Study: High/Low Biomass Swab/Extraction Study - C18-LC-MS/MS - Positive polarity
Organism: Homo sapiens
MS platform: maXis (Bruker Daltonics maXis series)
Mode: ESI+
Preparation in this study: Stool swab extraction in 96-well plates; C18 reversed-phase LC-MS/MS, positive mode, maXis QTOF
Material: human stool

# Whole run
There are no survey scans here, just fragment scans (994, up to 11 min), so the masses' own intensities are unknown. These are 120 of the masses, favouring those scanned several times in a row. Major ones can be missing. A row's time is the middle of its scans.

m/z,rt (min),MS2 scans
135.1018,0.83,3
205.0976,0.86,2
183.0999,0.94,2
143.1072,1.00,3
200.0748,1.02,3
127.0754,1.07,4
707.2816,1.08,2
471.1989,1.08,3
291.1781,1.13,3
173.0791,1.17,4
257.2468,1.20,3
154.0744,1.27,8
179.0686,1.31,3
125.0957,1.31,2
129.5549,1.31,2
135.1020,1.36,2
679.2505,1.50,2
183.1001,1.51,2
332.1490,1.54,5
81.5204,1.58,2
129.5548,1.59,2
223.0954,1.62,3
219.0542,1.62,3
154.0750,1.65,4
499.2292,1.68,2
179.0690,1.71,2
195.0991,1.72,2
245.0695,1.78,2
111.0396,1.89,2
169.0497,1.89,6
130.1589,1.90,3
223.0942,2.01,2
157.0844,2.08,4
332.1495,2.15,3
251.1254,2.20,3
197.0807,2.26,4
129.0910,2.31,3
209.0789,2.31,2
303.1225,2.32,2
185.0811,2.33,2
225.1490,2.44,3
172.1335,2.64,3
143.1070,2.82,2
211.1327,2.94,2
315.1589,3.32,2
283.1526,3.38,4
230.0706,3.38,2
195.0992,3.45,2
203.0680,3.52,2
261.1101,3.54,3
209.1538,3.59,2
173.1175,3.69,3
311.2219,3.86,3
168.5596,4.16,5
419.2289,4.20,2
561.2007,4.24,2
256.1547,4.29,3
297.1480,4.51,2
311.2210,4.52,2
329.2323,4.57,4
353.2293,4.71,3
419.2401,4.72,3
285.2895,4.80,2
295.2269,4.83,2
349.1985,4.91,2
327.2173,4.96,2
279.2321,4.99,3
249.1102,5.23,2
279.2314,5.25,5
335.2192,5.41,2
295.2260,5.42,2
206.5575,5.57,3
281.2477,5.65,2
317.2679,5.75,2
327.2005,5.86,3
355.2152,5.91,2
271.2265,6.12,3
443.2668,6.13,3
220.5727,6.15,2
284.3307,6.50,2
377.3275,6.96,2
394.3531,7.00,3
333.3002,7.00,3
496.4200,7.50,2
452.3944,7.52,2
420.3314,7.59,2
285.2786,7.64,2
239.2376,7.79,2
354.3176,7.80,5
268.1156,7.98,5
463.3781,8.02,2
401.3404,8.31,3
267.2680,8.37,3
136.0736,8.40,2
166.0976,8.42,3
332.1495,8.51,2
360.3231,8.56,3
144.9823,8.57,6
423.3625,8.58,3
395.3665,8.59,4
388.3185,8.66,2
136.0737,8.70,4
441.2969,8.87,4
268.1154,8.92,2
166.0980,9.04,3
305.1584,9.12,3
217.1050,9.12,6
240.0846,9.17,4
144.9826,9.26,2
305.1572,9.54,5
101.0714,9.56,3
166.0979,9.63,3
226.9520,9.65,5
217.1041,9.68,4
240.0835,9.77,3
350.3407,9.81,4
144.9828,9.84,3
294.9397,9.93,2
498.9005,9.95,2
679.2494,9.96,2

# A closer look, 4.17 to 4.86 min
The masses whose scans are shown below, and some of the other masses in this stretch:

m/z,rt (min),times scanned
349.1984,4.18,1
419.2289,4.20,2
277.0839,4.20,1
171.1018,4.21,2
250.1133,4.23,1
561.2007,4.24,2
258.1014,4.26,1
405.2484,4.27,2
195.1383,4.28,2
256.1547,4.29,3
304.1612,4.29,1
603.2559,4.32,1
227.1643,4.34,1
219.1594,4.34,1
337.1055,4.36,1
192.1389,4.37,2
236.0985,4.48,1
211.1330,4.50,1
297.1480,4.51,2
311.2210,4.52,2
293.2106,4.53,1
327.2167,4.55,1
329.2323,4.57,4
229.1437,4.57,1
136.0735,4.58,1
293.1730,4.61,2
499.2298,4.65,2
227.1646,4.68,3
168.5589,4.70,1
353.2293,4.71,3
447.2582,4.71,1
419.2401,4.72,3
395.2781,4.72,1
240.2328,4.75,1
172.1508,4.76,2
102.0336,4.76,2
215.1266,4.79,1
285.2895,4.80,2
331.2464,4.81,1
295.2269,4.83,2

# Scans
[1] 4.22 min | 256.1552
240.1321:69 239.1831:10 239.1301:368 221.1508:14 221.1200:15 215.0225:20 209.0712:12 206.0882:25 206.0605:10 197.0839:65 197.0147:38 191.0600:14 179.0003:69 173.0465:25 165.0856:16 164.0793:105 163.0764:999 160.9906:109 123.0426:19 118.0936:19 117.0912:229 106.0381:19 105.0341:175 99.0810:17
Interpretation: C13H22NO4+; most likely C13H18O4 as [M+NH4]+. No structure assigned.
Annotated peaks: 105.0341 = C7H5O+ | 117.0912 = C6H13O2+ | 163.0764 = C10H11O2+ | 239.1301 = C13H19O4+ loss of NH3
Ranked candidates for C13H18O4 [M+NH4]+: 1-(2-hydroxypropoxy)propan-2-yl benzoate, CC(O)COCC(C)OC(=O)c1ccccc1: 0.28 | 1-(1-hydroxypropan-2-yloxy)propan-2-yl benzoate, CC(CO)OCC(C)OC(=O)c1ccccc1: 0.09 | 2-(2-hydroxypropoxy)propyl benzoate, CC(O)COC(C)COC(=O)c1ccccc1: 0.07 | 2-(1-hydroxypropan-2-yloxy)propyl benzoate, CC(CO)OC(C)COC(=O)c1ccccc1: 0.03 | something else: 0.53

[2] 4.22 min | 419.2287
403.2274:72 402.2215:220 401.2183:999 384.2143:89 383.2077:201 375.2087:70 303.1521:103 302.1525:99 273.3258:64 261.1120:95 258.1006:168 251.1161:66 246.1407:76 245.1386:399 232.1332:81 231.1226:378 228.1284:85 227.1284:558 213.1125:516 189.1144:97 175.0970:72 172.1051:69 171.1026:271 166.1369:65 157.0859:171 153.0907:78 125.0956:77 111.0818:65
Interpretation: Best ion formula, uncertain: C20H35O9+.
Annotated peaks: 111.0818 = C7H11O+ | 125.0956 = C8H13O+ | 153.0907 = C9H13O2+ | 157.0859 = C8H13O3+ | 171.1026 = C9H15O3+ | 175.0970 = C8H15O4+ | 213.1125 = C11H17O4+ | 227.1284 = C12H19O4+ | 231.1226 = C11H19O5+ | 245.1386 = C12H21O5+ | 383.2077 = C20H31O7+ loss of 2 H2O | 401.2183 = C20H33O8+ loss of H2O

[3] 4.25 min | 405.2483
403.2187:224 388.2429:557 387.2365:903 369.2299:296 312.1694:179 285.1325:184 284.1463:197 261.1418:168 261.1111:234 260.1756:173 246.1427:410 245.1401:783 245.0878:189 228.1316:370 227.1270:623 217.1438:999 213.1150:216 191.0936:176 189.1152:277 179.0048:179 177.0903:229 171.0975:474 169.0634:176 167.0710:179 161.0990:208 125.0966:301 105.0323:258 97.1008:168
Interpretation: Best ion formula, uncertain: C20H37O8+.
Annotated peaks: 97.1008 = C7H13+ | 105.0323 = C7H5O+ | 125.0966 = C8H13O+ | 167.0710 = C9H11O3+ | 169.0634 = C12H9O+ | 177.0903 = C11H13O2+ | 217.1438 = C11H21O4+ | 227.1270 = C12H19O4+ | 245.1401 = C12H21O5+ | 369.2299 = C20H33O6+ loss of 2 H2O | 387.2365 = C20H35O7+ loss of H2O

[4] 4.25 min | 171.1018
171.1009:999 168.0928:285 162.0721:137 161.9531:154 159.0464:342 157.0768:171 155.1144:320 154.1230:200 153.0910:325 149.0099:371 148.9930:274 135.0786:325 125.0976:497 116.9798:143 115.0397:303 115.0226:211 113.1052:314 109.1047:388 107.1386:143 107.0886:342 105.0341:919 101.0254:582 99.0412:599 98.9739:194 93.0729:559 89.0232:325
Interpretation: C9H15O3+; most likely C9H14O3 as [M+H]+. No structure assigned. Much of the strong signal is not assigned to this ion.

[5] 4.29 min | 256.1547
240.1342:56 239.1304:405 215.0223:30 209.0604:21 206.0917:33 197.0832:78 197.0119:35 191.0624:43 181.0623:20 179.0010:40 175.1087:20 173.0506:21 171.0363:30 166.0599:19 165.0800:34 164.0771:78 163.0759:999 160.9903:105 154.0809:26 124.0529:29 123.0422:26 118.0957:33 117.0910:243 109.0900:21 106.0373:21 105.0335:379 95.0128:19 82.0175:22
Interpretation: C13H22NO4+; most likely C13H18O4 as [M+NH4]+. No structure assigned.
Annotated peaks: 105.0335 = C7H5O+ | 117.0910 = C6H13O2+ | 163.0759 = C10H11O2+
Ranked candidates for C13H18O4 [M+NH4]+: 1-(2-hydroxypropoxy)propan-2-yl benzoate, CC(O)COCC(C)OC(=O)c1ccccc1: 0.28 | 1-(1-hydroxypropan-2-yloxy)propan-2-yl benzoate, CC(CO)OCC(C)OC(=O)c1ccccc1: 0.09 | 2-(2-hydroxypropoxy)propyl benzoate, CC(O)COC(C)COC(=O)c1ccccc1: 0.07 | 2-(1-hydroxypropan-2-yloxy)propyl benzoate, CC(CO)OC(C)COC(=O)c1ccccc1: 0.03 | something else: 0.53

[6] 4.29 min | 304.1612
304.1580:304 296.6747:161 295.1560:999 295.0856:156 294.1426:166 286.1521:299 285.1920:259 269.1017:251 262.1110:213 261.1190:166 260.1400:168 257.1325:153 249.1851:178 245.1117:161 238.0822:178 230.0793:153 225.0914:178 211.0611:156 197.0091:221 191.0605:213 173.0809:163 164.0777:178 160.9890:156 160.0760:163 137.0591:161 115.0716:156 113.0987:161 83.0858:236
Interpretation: Precursor loses H2O to 286.1521. Small ions: 83.0858 C6H11+.

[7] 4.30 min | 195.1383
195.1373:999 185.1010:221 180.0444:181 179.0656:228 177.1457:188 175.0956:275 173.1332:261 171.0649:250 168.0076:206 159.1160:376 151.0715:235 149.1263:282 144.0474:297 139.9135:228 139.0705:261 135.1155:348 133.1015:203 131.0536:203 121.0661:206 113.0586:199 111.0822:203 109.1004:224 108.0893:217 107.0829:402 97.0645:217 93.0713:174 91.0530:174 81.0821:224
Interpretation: Best ion formula, uncertain: C12H19O2+. Much of the strong signal is not assigned to this ion.

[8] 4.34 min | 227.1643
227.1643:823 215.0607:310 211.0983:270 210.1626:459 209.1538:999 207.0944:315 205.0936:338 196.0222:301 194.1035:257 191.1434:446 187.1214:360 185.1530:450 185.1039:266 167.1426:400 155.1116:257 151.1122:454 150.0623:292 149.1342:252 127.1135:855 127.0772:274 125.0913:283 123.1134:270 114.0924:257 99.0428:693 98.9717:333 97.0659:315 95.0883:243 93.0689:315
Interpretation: Ion formula C13H23O3+; adduct and structure open. Much of the strong signal is not assigned to this ion.

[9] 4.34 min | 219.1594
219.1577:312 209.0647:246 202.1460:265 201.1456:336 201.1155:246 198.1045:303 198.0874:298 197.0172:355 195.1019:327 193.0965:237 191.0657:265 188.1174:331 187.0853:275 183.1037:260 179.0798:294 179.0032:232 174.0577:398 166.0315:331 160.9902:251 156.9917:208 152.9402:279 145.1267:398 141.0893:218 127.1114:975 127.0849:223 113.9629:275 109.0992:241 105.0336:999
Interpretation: Best ion formula, uncertain: C11H23O4+. Much of the strong signal is not assigned to this ion.

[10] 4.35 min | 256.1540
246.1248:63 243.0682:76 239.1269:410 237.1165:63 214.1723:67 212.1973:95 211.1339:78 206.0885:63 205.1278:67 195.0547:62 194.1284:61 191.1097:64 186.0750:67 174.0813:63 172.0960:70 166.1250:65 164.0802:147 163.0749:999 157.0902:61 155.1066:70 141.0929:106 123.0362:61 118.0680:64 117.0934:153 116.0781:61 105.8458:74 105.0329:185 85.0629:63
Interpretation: Best ion formula, uncertain: C13H22NO4+.
Annotated peaks: 105.0329 = C7H5O+ | 155.1066 = C9H15O2+ | 163.0749 = C10H11O2+ | 172.0960 = C8H14NO3+ loss of C5H8O | 186.0750 = C8H12NO4+ loss of C5H10 | 211.1339 = C12H19O3+ loss of CH3NO | 239.1269 = C13H19O4+ loss of NH3

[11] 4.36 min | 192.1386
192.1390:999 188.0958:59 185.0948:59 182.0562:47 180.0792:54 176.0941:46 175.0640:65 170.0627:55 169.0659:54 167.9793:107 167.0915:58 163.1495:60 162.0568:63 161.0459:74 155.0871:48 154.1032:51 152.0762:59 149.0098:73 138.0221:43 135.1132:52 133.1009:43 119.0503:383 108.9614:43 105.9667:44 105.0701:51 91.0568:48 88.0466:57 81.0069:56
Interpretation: Best ion formula, uncertain: C12H18NO+.

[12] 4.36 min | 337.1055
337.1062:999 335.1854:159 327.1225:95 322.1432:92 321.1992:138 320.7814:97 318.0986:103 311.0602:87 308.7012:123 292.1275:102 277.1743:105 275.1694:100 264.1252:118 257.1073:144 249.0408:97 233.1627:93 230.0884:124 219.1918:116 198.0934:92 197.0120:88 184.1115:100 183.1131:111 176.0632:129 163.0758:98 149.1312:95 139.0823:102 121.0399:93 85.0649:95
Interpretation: Best ion formula, uncertain: C18H18NaO5+. This ion alone may not settle the call.

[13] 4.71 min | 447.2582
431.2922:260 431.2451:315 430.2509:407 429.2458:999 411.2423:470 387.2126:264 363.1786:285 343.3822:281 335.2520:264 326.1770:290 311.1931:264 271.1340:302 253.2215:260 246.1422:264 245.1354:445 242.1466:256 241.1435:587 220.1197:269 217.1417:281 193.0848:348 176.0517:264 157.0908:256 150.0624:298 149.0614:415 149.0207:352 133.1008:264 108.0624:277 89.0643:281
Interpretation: Best ion formula, uncertain: C22H39O9+. A better scan would help confirm this. Much of the strong signal is not assigned to this ion.

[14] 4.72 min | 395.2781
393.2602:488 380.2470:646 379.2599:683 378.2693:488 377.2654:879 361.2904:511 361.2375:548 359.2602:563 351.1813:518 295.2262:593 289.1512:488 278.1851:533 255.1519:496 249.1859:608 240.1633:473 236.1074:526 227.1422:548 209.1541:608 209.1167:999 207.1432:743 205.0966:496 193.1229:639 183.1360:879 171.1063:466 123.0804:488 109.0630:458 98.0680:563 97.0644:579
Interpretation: Best ion formula, uncertain: C23H39O5+. A better scan would help confirm this. Much of the strong signal is not assigned to this ion.

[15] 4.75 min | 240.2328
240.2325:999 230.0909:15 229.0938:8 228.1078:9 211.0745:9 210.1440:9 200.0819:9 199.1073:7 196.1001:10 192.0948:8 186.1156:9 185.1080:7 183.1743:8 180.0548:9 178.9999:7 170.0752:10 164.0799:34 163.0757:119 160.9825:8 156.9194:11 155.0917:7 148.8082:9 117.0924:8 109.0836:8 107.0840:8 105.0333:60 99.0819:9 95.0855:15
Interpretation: Small ions: 99.0819 C6H11O+.

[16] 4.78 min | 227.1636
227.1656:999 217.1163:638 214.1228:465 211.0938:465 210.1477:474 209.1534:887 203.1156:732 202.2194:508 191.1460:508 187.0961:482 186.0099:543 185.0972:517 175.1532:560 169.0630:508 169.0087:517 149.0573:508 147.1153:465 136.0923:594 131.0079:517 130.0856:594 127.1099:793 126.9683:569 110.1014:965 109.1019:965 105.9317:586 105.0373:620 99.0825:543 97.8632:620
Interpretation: Ion formula C13H23O3+; adduct and structure open. A better scan would help confirm this. Much of the strong signal is not assigned to this ion.

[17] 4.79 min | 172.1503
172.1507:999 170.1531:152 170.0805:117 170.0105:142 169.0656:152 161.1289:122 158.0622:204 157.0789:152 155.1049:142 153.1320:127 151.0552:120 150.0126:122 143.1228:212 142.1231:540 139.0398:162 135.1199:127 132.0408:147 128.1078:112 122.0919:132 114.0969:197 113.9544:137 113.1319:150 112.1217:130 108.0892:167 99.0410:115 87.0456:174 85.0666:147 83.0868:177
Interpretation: Unknown.

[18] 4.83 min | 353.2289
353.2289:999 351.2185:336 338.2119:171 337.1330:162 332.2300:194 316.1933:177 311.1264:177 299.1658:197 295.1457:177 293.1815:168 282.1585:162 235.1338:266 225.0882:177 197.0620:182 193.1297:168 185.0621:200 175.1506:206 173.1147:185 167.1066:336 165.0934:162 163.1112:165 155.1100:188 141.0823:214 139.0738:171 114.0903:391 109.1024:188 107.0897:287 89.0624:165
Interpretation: Best ion formula, uncertain: C18H34NaO5+. This ion alone may not settle the call. Much of the strong signal is not assigned to this ion.

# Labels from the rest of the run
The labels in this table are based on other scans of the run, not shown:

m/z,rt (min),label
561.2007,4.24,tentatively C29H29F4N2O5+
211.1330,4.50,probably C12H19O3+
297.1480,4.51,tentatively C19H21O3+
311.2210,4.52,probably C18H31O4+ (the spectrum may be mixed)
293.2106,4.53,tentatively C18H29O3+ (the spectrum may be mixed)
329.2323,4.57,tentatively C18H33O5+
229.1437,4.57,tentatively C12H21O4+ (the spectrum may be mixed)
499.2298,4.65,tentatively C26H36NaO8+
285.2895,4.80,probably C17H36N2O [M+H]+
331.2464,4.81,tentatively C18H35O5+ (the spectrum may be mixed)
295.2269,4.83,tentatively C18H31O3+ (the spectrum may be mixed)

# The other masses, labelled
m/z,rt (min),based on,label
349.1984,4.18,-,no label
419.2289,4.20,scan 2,tentatively C20H35O9+
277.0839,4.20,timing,probably [M+K]+ of the molecule that gives 256.1547 (C13H18O4)
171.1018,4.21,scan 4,probably C9H14O3 [M+H]+ (the spectrum may be mixed)
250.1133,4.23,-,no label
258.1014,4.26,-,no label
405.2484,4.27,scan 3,tentatively C20H37O8+
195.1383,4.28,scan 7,tentatively C12H19O2+ (the spectrum may be mixed)
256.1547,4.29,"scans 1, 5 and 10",probably C13H18O4 [M+NH4]+
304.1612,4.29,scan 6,no label
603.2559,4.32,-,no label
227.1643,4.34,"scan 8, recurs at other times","probably C13H23O3+ (the spectrum may be mixed) (perhaps background, or a peak's tail)"
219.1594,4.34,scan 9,tentatively C11H23O4+ (the spectrum may be mixed)
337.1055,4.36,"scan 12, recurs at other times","tentatively C18H18NaO5+ (perhaps background, or a peak's tail)"
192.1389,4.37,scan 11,tentatively C12H18NO+
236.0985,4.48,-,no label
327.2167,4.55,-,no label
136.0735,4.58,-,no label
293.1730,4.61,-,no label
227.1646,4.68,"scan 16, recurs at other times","probably C13H23O3+ (the spectrum may be mixed) (perhaps background, or a peak's tail)"
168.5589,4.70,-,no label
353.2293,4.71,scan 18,tentatively C18H34NaO5+ (the spectrum may be mixed)
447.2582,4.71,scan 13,tentatively C22H39O9+ (the spectrum may be mixed)
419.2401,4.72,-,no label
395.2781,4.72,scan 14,tentatively C23H39O5+ (the spectrum may be mixed)
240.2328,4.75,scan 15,no label
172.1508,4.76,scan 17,no label
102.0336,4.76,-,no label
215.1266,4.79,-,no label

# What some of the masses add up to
- At 4.29 min, 2 masses probably come from one molecule, C13H18O4: 256.1547 [M+NH4]+ and 277.0839 [M+K]+.